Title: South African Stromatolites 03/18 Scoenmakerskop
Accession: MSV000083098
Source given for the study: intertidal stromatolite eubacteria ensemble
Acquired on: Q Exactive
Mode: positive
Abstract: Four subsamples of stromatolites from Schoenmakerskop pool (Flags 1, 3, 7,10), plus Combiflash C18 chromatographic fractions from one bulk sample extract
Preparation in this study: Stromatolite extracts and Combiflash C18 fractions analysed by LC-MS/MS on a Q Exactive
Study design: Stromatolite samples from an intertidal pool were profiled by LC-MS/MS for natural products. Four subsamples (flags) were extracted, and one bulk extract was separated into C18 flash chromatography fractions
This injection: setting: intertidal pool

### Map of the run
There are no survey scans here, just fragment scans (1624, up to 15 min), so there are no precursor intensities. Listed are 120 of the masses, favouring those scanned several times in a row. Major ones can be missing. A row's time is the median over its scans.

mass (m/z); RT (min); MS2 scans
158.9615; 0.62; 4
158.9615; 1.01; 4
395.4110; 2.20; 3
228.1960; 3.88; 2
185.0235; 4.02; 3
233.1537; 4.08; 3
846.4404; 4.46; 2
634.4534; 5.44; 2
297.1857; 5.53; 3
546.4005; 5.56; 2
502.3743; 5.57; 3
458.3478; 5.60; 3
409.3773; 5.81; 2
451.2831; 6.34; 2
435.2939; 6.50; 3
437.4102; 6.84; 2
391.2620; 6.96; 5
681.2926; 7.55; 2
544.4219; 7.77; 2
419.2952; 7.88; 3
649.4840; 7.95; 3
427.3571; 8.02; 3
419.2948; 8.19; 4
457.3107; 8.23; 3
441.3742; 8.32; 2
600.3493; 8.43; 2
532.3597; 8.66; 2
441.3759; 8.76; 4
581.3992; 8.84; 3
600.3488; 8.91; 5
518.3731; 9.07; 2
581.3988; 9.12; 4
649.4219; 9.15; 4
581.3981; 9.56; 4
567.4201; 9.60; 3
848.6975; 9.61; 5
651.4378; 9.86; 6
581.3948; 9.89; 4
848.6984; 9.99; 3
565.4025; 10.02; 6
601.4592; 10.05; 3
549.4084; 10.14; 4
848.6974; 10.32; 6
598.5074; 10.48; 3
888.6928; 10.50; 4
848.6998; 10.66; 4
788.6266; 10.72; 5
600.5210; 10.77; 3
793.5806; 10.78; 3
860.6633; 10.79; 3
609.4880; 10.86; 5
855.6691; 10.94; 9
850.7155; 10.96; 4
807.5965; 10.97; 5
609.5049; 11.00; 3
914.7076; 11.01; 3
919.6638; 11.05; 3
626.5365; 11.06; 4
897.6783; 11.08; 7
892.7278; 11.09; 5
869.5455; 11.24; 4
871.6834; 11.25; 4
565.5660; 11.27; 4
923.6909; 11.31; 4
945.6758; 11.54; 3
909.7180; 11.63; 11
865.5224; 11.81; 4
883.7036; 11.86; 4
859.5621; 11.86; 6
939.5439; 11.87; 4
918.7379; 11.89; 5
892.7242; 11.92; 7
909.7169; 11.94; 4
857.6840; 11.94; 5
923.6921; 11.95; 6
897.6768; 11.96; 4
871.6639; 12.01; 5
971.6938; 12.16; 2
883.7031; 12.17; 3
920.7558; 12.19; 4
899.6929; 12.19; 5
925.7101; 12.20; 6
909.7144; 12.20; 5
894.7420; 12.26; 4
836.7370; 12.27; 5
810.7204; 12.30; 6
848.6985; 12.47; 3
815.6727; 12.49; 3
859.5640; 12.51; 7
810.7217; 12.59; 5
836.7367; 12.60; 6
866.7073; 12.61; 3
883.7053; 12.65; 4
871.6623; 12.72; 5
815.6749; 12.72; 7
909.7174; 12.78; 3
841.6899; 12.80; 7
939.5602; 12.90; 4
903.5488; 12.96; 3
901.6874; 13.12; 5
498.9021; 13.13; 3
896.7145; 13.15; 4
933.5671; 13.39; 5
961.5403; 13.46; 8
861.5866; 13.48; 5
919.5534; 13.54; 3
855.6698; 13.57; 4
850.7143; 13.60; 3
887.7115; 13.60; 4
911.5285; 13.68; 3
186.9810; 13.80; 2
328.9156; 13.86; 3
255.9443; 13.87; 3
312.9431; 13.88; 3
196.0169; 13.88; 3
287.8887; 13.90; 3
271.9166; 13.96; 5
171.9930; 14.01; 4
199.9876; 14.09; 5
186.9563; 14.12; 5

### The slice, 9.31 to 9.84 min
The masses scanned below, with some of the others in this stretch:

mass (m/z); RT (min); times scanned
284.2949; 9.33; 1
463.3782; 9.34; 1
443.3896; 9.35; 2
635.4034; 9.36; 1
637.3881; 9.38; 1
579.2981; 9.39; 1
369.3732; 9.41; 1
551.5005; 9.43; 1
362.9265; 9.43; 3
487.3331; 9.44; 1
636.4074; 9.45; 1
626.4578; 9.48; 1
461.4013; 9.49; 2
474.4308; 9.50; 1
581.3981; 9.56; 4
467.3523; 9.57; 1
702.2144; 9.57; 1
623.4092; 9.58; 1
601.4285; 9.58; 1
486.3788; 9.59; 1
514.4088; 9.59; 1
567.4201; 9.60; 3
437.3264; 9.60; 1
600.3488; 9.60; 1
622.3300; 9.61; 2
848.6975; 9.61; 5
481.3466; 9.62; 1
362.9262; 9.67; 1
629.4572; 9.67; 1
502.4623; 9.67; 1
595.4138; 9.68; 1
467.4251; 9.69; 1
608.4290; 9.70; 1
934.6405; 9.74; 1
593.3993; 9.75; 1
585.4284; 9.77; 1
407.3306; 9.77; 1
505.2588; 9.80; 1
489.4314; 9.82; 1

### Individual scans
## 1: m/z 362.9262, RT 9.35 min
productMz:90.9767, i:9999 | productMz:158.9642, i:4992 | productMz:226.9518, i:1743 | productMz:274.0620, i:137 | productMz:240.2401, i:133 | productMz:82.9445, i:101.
Likely salt cluster ion.

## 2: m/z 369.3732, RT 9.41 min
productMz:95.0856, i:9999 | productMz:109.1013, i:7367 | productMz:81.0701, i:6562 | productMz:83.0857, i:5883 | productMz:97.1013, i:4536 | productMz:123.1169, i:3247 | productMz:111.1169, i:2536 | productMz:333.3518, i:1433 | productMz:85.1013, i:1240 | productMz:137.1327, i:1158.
Ion C24H49O2+, likely [M+H]+ of C24H48O2; structure open.
Peaks:
- 333.3518 C24H45+ (loss of 2 H2O)
- 137.1327 C10H17+
- 123.1169 C9H15+
- 111.1169 C8H15+
- 109.1013 C8H13+
- 97.1013 C7H13+
- 95.0856 C7H11+
- 85.1013 C6H13+
- 83.0857 C6H11+
- 81.0701 C6H9+

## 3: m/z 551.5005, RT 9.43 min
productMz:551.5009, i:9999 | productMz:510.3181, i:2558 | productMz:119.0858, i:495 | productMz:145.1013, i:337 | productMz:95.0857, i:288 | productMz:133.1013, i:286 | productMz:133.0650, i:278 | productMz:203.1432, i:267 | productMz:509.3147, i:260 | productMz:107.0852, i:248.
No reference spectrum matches. No formula scored well. Fragments with one fitting formula: 145.1013 C11H13+, 133.1013 C10H13+, 119.0858 C9H11+, 107.0852 C8H11+, 95.0857 C7H11+.

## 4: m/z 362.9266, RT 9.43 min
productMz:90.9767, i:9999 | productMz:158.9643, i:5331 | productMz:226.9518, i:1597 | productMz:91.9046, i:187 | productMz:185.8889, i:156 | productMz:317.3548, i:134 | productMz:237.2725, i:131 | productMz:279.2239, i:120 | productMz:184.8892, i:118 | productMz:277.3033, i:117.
Likely salt cluster ion.

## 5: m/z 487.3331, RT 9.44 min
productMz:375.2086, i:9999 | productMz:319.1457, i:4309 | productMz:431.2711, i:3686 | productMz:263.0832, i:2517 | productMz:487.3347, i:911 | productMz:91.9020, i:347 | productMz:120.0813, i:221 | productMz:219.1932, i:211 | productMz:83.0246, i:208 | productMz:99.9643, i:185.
Ion C30H48O3P+, likely [M+H]+ of C30H47O3P; structure open. Class: Benzene and substituted derivatives.
Peaks:
- 487.3347 C30H48O3P+ precursor
- 431.2711 C26H40O3P+ (loss of C4H8)
- 375.2086 C22H32O3P+
- 319.1457 C18H24O3P+
- 263.0832 C14H16O3P+
Possible structures for C30H47O3P [M+H]+ (probability):
- CCP(=O)(Oc1ccc(C(C)(C)C)cc1C(C)(C)C)Oc1ccc(C(C)(C)C)cc1C(C)(C)C (in silico) (0.08)
- bis(2,4-ditert-butyl-6-methylphenyl) hydrogen phosphite, Cc1cc(C(C)(C)C)cc(C(C)(C)C)c1OP(O)Oc1c(C)cc(C(C)(C)C)cc1C(C)(C)C (0.06)
- bis(2,4-ditert-butylphenyl) ethyl phosphite, CCOP(Oc1ccc(C(C)(C)C)cc1C(C)(C)C)Oc1ccc(C(C)(C)C)cc1C(C)(C)C (0.04)
- bis(2,6-ditert-butyl-4-methylphenyl) hydrogen phosphite, Cc1cc(C(C)(C)C)c(OP(O)Oc2c(C(C)(C)C)cc(C)cc2C(C)(C)C)c(C(C)(C)C)c1 (0.04)
- not listed (0.78)

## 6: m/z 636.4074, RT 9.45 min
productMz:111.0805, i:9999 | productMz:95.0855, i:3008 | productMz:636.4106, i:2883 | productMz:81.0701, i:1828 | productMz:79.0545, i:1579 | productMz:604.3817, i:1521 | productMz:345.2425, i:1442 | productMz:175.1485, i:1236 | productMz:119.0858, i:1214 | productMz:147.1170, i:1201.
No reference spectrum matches. No formula scored well. Neutral losses: CH4O to 604.3817. Fragments with one fitting formula: 147.1170 C11H15+, 119.0858 C9H11+, 111.0805 C7H11O+, 95.0855 C7H11+, 81.0701 C6H9+, 79.0545 C6H7+.

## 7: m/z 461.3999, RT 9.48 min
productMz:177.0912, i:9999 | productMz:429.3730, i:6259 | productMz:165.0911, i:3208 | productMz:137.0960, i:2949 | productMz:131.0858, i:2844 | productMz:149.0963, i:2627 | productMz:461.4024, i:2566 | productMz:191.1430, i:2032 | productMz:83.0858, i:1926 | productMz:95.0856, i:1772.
Composition C30H53O3+; not identified further.
Peaks:
- 461.4024 C30H53O3+ precursor
- 429.3730 C29H49O2+ (loss of CH4O)
- 191.1430 C13H19O+
- 177.0912 C11H13O2+
- 165.0911 C10H13O2+
- 149.0963 C10H13O+
- 137.0960 C9H13O+
- 131.0858 C10H11+
- 95.0856 C7H11+
- 83.0858 C6H11+

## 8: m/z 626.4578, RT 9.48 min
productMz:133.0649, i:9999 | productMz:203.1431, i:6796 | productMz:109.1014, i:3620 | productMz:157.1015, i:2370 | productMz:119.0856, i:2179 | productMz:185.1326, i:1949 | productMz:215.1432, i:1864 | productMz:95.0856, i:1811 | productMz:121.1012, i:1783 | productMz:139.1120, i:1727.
Tentative composition C42H60NO3+.
Peaks:
- 215.1432 C15H19O+
- 203.1431 C14H19O+
- 185.1326 C14H17+
- 157.1015 C12H13+
- 139.1120 C9H15O+
- 133.0649 C9H9O+
- 121.1012 C9H13+
- 119.0856 C9H11+
- 109.1014 C8H13+
- 95.0856 C7H11+

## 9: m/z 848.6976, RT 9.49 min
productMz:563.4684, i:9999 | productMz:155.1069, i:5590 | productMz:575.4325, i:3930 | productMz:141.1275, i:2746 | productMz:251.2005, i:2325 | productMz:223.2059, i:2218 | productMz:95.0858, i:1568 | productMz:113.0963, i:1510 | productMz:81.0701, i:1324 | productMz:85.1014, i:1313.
Tentative composition C51H94NO8+.
Peaks:
- 575.4325 C35H59O6+
- 563.4684 C35H63O5+
- 251.2005 C16H27O2+
- 223.2059 C15H27O+
- 155.1069 C9H15O2+
- 141.1275 C9H17O+
- 113.0963 C7H13O+
- 95.0858 C7H11+
- 85.1014 C6H13+
- 81.0701 C6H9+

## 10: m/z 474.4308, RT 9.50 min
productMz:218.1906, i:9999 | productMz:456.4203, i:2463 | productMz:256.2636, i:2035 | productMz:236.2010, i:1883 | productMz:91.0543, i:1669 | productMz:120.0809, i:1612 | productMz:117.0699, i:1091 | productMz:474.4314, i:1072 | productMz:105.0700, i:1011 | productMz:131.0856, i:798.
Ion C31H56NO2+, likely [M+H]+ of C31H55NO2; structure open.
Peaks:
- 474.4314 C31H56NO2+ precursor
- 456.4203 C31H54NO+ (loss of H2O)
- 256.2636 C16H34NO+
- 236.2010 C15H26NO+
- 218.1906 C15H24N+
- 131.0856 C10H11+
- 120.0809 C8H10N+
- 117.0699 C9H9+
- 105.0700 C8H9+
- 91.0543 C7H7+

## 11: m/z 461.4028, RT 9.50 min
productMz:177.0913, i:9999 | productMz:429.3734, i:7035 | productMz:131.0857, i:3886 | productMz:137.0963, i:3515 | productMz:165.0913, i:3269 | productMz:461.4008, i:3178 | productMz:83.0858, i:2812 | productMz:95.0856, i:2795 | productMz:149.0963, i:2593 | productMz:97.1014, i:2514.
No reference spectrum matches. No formula scored well. Fragments with one fitting formula: 165.0913 C10H13O2+, 149.0963 C10H13O+, 137.0963 C9H13O+, 131.0857 C10H11+, 97.1014 C7H13+, 95.0856 C7H11+, 83.0858 C6H11+.

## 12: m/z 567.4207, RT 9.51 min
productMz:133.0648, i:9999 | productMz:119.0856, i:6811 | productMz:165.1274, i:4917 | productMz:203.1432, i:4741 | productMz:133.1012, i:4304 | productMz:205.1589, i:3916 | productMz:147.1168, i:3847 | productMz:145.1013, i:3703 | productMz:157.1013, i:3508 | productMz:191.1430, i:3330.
Ion C40H55O2+, likely [M+H]+ of C40H54O2; structure open.
Peaks:
- 205.1589 C14H21O+
- 203.1432 C14H19O+
- 191.1430 C13H19O+
- 165.1274 C11H17O+
- 157.1013 C12H13+
- 147.1168 C11H15+
- 145.1013 C11H13+
- 133.1012 C10H13+
- 133.0648 C9H9O+
- 119.0856 C9H11+
Possible structures for C40H54O2 [M+H]+ (probability):
- 3'-Hydroxyechinenone, CC(C=CC=C(C)C=CC1=C(C)CC(O)CC1(C)C)=CC=CC=C(C)C=CC=C(C)C=CC1=C(C)C(=O)CCC1(C)C (0.17)
- 4'-hydroxyechinenone, CC(C=CC=C(C)C=CC1=C(C)C(=O)CCC1(C)C)=CC=CC=C(C)C=CC=C(C)C=CC1=C(C)C(O)CCC1(C)C (0.10)
- CC(C=CC=C(C)C=CC1=C(C)C(=O)CCC1(C)C)=CC=CC=C(C)C=CC=C(C)C=CC1=C(C)CCC(O)C1(C)C (0.04)
- not listed (0.69)

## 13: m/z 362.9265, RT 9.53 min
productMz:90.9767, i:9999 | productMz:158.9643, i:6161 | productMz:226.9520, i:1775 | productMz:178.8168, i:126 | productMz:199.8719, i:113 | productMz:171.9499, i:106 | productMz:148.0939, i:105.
Likely salt cluster ion.

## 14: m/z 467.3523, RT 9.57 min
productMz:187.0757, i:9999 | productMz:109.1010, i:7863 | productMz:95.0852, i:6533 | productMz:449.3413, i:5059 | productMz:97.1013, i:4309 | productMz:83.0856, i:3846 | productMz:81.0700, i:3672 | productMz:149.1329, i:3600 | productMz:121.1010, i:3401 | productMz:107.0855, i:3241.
Composition C31H47O3+; not identified further. Class: Prenol lipids.
Peaks:
- 449.3413 C31H45O2+ (loss of H2O)
- 187.0757 C12H11O2+
- 149.1329 C11H17+
- 121.1010 C9H13+
- 109.1010 C8H13+
- 107.0855 C8H11+
- 97.1013 C7H13+
- 95.0852 C7H11+
- 83.0856 C6H11+
- 81.0700 C6H9+

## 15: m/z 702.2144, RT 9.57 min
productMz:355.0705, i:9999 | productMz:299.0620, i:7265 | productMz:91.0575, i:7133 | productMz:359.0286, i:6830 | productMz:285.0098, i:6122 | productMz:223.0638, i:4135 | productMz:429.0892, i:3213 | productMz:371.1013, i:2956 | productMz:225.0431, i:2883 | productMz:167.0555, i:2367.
Likely siloxane background ion.

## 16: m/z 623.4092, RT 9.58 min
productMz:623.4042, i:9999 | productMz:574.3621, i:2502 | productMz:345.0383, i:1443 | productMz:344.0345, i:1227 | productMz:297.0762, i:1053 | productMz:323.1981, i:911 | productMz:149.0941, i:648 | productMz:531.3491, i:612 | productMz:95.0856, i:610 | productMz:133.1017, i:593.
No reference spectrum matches. No formula scored well. Fragments with one fitting formula: 133.1017 C10H13+, 95.0856 C7H11+.

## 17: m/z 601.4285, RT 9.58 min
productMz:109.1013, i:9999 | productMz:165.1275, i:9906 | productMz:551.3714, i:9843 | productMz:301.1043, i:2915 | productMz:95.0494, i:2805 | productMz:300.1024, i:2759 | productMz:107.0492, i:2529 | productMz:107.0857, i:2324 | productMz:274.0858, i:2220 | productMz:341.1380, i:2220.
Tentative composition C40H57O4+. This scan alone may not settle the call.
Peaks:
- 165.1275 C11H17O+
- 109.1013 C8H13+
- 107.0857 C8H11+
- 107.0492 C7H7O+
- 95.0494 C6H7O+

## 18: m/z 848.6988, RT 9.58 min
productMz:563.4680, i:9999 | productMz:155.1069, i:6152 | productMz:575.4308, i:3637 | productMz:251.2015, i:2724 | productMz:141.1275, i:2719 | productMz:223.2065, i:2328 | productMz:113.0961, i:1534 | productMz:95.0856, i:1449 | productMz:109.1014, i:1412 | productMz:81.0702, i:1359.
Tentative composition C51H94NO8+.
Peaks:
- 575.4308 C35H59O6+
- 563.4680 C35H63O5+
- 251.2015 C16H27O2+
- 223.2065 C15H27O+
- 155.1069 C9H15O2+
- 141.1275 C9H17O+
- 113.0961 C7H13O+
- 109.1014 C8H13+
- 95.0856 C7H11+
- 81.0702 C6H9+

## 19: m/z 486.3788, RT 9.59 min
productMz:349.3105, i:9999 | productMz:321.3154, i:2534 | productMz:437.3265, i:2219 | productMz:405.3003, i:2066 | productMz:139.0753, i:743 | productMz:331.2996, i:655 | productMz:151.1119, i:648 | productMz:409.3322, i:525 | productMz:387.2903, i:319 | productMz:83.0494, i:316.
Tentative composition C27H52NO6+.
Peaks:
- 437.3265 C26H45O5+
- 409.3322 C25H45O4+ (loss of C2H7NO2)
- 405.3003 C25H41O4+
- 349.3105 C23H41O2+
- 321.3154 C22H41O+
- 151.1119 C10H15O+
- 139.0753 C8H11O2+

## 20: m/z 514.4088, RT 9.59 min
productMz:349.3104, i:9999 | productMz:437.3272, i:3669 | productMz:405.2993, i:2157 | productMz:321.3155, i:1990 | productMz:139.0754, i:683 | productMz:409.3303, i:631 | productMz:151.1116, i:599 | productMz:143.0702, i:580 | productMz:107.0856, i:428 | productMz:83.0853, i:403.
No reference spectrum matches. No formula scored well. Fragments with one fitting formula: 151.1116 C10H15O+, 143.0702 C7H11O3+.

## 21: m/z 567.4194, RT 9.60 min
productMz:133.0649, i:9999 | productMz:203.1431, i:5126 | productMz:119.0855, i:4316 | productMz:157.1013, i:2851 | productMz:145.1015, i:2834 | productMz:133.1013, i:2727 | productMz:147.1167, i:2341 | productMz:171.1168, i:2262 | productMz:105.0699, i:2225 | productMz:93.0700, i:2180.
Ion C40H55O2+, likely [M+H]+ of C40H54O2; structure open.
Peaks:
- 203.1431 C14H19O+
- 171.1168 C13H15+
- 157.1013 C12H13+
- 147.1167 C11H15+
- 145.1015 C11H13+
- 133.1013 C10H13+
- 133.0649 C9H9O+
- 119.0855 C9H11+
- 105.0699 C8H9+
- 93.0700 C7H9+
Possible structures for C40H54O2 [M+H]+ (probability):
- 3'-Hydroxyechinenone, CC(C=CC=C(C)C=CC1=C(C)CC(O)CC1(C)C)=CC=CC=C(C)C=CC=C(C)C=CC1=C(C)C(=O)CCC1(C)C (0.17)
- 4'-hydroxyechinenone, CC(C=CC=C(C)C=CC1=C(C)C(=O)CCC1(C)C)=CC=CC=C(C)C=CC=C(C)C=CC1=C(C)C(O)CCC1(C)C (0.10)
- CC(C=CC=C(C)C=CC1=C(C)C(=O)CCC1(C)C)=CC=CC=C(C)C=CC=C(C)C=CC1=C(C)CCC(O)C1(C)C (0.04)
- not listed (0.69)

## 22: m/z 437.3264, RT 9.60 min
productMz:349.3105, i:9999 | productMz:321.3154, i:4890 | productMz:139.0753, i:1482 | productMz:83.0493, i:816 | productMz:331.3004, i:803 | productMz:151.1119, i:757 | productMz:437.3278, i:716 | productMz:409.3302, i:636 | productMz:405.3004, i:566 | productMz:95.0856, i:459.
Tentative composition C26H45O5+.
Peaks:
- 437.3278 C26H45O5+ precursor
- 409.3302 C25H45O4+ (loss of CO)
- 405.3004 C25H41O4+ (loss of CH4O)
- 349.3105 C23H41O2+ (loss of C3H4O3)
- 331.3004 C23H39O+
- 321.3154 C22H41O+
- 151.1119 C10H15O+
- 139.0753 C8H11O2+
- 95.0856 C7H11+
- 83.0493 C5H7O+

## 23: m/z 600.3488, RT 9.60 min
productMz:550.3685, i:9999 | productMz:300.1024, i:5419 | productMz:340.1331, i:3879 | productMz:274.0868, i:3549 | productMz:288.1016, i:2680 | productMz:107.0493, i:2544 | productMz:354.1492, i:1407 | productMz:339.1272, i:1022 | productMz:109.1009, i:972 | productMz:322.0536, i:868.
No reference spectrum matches. No formula scored well. Fragments with one fitting formula: 109.1009 C8H13+, 107.0493 C7H7O+.

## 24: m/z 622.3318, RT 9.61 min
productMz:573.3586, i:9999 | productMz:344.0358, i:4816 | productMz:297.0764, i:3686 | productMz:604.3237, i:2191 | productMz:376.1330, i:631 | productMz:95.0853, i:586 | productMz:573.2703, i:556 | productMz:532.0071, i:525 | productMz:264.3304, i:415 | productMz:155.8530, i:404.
Best formula C33H44FN7O2S as [M+H]+; not identified further.
Peaks:
- 604.3237 C33H43FN7OS+ (loss of H2O)
- 573.3586 C33H44FN7O+•
- 344.0358 C13H7FN7O2S+
- 95.0853 C7H11+

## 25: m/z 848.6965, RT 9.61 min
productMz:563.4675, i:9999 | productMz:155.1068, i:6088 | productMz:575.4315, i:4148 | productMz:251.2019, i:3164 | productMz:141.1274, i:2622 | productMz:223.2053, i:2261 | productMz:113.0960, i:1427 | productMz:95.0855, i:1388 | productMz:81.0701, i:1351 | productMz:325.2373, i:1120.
Tentative composition C51H94NO8+.
Peaks:
- 575.4315 C35H59O6+
- 563.4675 C35H63O5+
- 325.2373 C19H33O4+
- 223.2053 C15H27O+
- 155.1068 C9H15O2+
- 141.1274 C9H17O+
- 113.0960 C7H13O+
- 95.0855 C7H11+
- 81.0701 C6H9+

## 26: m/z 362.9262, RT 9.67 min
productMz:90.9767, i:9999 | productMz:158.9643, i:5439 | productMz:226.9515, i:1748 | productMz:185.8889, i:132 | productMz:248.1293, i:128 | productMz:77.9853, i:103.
Likely salt cluster ion.

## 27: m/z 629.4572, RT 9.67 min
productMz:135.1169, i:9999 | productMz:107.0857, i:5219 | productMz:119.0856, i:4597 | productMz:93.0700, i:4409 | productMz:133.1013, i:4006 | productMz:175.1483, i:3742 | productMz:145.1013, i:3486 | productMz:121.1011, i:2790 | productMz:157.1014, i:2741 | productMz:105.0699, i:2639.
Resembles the [M+H]+ spectrum of Antheraxanthin (CC(C=CC=C(C)C=CC1=C(C)CC(O)CC1(C)C)=CC=CC=C(C)C=CC=C(C)C=CC12OC1(C)CC(O)CC2(C)C, m/z 585.4302); the precursor differs by +C2H4O. That gives C42H60O4 ([M+H]+). The scaffold is a hypothesis.
Peaks:
- 175.1483 C13H19+
- 157.1014 C12H13+
- 145.1013 C11H13+
- 135.1169 C10H15+
- 133.1013 C10H13+
- 121.1011 C9H13+
- 119.0856 C9H11+
- 107.0857 C8H11+
- 105.0699 C8H9+
- 93.0700 C7H9+

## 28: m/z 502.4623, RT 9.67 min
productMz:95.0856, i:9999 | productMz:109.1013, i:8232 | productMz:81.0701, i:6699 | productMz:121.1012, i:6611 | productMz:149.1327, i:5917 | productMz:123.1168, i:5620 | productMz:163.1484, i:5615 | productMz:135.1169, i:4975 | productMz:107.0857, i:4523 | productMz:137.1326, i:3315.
Ion C33H60NO2+, likely [M+NH4]+ of C33H56O2; structure open.
Peaks:
- 163.1484 C12H19+
- 149.1327 C11H17+
- 137.1326 C10H17+
- 135.1169 C10H15+
- 123.1168 C9H15+
- 121.1012 C9H13+
- 109.1013 C8H13+
- 107.0857 C8H11+
- 95.0856 C7H11+
- 81.0701 C6H9+

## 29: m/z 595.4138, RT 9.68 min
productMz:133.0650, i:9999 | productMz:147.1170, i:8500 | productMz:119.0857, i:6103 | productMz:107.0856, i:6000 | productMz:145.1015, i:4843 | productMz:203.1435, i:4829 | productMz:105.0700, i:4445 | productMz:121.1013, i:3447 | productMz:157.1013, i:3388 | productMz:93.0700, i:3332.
Tentative composition C41H55O3+.
Peaks:
- 203.1435 C14H19O+
- 157.1013 C12H13+
- 147.1170 C11H15+
- 145.1015 C11H13+
- 133.0650 C9H9O+
- 121.1013 C9H13+
- 119.0857 C9H11+
- 107.0856 C8H11+
- 105.0700 C8H9+
- 93.0700 C7H9+

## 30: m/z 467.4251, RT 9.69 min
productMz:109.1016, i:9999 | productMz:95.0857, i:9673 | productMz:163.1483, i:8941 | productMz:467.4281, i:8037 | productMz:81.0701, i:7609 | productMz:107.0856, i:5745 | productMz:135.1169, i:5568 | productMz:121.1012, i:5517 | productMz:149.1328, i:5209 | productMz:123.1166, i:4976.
Comes out with scan 28, and the two masses fit one molecule, C33H56O2, as [M+NH4]+ there and [M+H-H2O]+ here. So this ion is probably C33H55O+.
Peaks:
- 467.4281 C33H55O+ precursor
- 163.1483 C12H19+
- 149.1328 C11H17+
- 135.1169 C10H15+
- 123.1166 C9H15+
- 121.1012 C9H13+
- 109.1016 C8H13+
- 107.0856 C8H11+
- 95.0857 C7H11+
- 81.0701 C6H9+

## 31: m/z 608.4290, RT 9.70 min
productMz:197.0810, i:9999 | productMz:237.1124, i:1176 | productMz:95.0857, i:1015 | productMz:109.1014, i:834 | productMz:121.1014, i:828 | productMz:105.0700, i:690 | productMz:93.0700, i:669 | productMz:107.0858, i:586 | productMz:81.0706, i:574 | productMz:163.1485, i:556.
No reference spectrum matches. Ranked ion formulas (unconfirmed): C31H63NO8P+ 0.59. If right, neutral C31H62NO8P, [M+H]+. Under C31H63NO8P+: assigned ions: 237.1124 C13H17O4+, 197.0810 C10H13O4+, 163.1485 C12H19+, 121.1014 C9H13+, 109.1014 C8H13+, 107.0858 C8H11+, 105.0700 C8H9+, 95.0857 C7H11+, 93.0700 C7H9+, 81.0706 C6H9+.

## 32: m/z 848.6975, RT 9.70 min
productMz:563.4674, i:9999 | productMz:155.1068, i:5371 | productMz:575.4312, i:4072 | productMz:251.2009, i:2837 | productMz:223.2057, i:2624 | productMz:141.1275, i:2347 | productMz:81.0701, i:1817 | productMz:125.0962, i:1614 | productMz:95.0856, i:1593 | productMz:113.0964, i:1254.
Tentative composition C51H94NO8+.
Peaks:
- 575.4312 C35H59O6+
- 563.4674 C35H63O5+
- 251.2009 C16H27O2+
- 223.2057 C15H27O+
- 155.1068 C9H15O2+
- 141.1275 C9H17O+
- 125.0962 C8H13O+
- 113.0964 C7H13O+
- 95.0856 C7H11+
- 81.0701 C6H9+

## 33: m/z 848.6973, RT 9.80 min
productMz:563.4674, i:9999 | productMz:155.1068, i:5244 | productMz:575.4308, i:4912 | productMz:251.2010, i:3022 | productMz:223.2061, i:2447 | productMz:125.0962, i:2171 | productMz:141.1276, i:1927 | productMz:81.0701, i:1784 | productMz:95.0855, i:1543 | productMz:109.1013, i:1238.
Tentative composition C51H94NO8+.
Peaks:
- 575.4308 C35H59O6+
- 563.4674 C35H63O5+
- 251.2010 C16H27O2+
- 223.2061 C15H27O+
- 155.1068 C9H15O2+
- 141.1276 C9H17O+
- 125.0962 C8H13O+
- 109.1013 C8H13+
- 95.0855 C7H11+
- 81.0701 C6H9+

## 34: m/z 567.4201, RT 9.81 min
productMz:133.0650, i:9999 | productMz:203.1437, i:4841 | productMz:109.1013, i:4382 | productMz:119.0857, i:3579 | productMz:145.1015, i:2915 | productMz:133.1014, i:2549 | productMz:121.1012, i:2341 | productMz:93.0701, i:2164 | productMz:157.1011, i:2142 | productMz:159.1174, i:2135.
Ion C40H55O2+, likely [M+H]+ of C40H54O2; structure open. Class: Prenol lipids.
Peaks:
- 203.1437 C14H19O+
- 159.1174 C12H15+
- 157.1011 C12H13+
- 145.1015 C11H13+
- 133.1014 C10H13+
- 133.0650 C9H9O+
- 121.1012 C9H13+
- 119.0857 C9H11+
- 109.1013 C8H13+
- 93.0701 C7H9+
Possible structures for C40H54O2 [M+H]+ (probability):
- 3'-Hydroxyechinenone, CC(C=CC=C(C)C=CC1=C(C)CC(O)CC1(C)C)=CC=CC=C(C)C=CC=C(C)C=CC1=C(C)C(=O)CCC1(C)C (0.17)
- 4'-hydroxyechinenone, CC(C=CC=C(C)C=CC1=C(C)C(=O)CCC1(C)C)=CC=CC=C(C)C=CC=C(C)C=CC1=C(C)C(O)CCC1(C)C (0.10)
- CC(C=CC=C(C)C=CC1=C(C)C(=O)CCC1(C)C)=CC=CC=C(C)C=CC=C(C)C=CC1=C(C)CCC(O)C1(C)C (0.04)
- not listed (0.69)

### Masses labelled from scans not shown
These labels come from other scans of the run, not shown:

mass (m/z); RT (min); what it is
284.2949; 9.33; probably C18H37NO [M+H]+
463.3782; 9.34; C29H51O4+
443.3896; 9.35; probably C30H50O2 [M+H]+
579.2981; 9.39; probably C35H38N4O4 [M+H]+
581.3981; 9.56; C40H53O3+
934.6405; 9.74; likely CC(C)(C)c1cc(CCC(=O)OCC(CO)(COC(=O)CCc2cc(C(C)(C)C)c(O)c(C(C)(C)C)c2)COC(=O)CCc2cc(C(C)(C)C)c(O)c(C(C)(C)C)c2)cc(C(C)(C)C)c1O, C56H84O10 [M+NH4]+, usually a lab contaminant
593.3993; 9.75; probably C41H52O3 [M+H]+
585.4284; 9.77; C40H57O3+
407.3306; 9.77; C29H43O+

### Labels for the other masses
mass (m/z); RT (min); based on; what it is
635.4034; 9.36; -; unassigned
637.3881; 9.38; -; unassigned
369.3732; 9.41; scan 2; probably C24H48O2 [M+H]+
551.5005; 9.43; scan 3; unassigned
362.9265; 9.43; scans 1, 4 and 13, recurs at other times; probably a salt cluster ion (perhaps background, or a peak's tail)
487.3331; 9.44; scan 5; probably C30H47O3P [M+H]+
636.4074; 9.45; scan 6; unassigned
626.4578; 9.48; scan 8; tentatively C42H60NO3+
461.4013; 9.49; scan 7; C30H53O3+
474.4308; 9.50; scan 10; probably C31H55NO2 [M+H]+
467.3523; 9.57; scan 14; C31H47O3+
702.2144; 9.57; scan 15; probably a siloxane background ion
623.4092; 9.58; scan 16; unassigned
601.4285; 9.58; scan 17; tentatively C40H57O4+
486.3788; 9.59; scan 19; tentatively C27H52NO6+
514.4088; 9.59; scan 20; unassigned
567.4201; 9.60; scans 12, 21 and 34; probably C40H54O2 [M+H]+
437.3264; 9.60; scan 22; tentatively C26H45O5+
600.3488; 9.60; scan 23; unassigned
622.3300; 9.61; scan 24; probably C33H44FN7O2S [M+H]+
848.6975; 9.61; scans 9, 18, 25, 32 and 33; tentatively C51H94NO8+
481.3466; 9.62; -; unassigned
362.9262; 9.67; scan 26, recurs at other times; probably a salt cluster ion (perhaps background, or a peak's tail)
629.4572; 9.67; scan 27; probably C42H60O4 [M+H]+
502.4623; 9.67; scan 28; probably C33H56O2 [M+NH4]+
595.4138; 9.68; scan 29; tentatively C41H55O3+
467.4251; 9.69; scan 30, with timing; probably [M+H-H2O]+ of the molecule that gives 502.4623 (C33H56O2)
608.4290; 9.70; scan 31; unassigned
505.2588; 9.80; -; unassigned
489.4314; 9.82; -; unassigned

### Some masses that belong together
- At 9.67 min, 2 masses probably come from one molecule, C33H56O2: 502.4623 [M+NH4]+ and 467.4251 [M+H-H2O]+.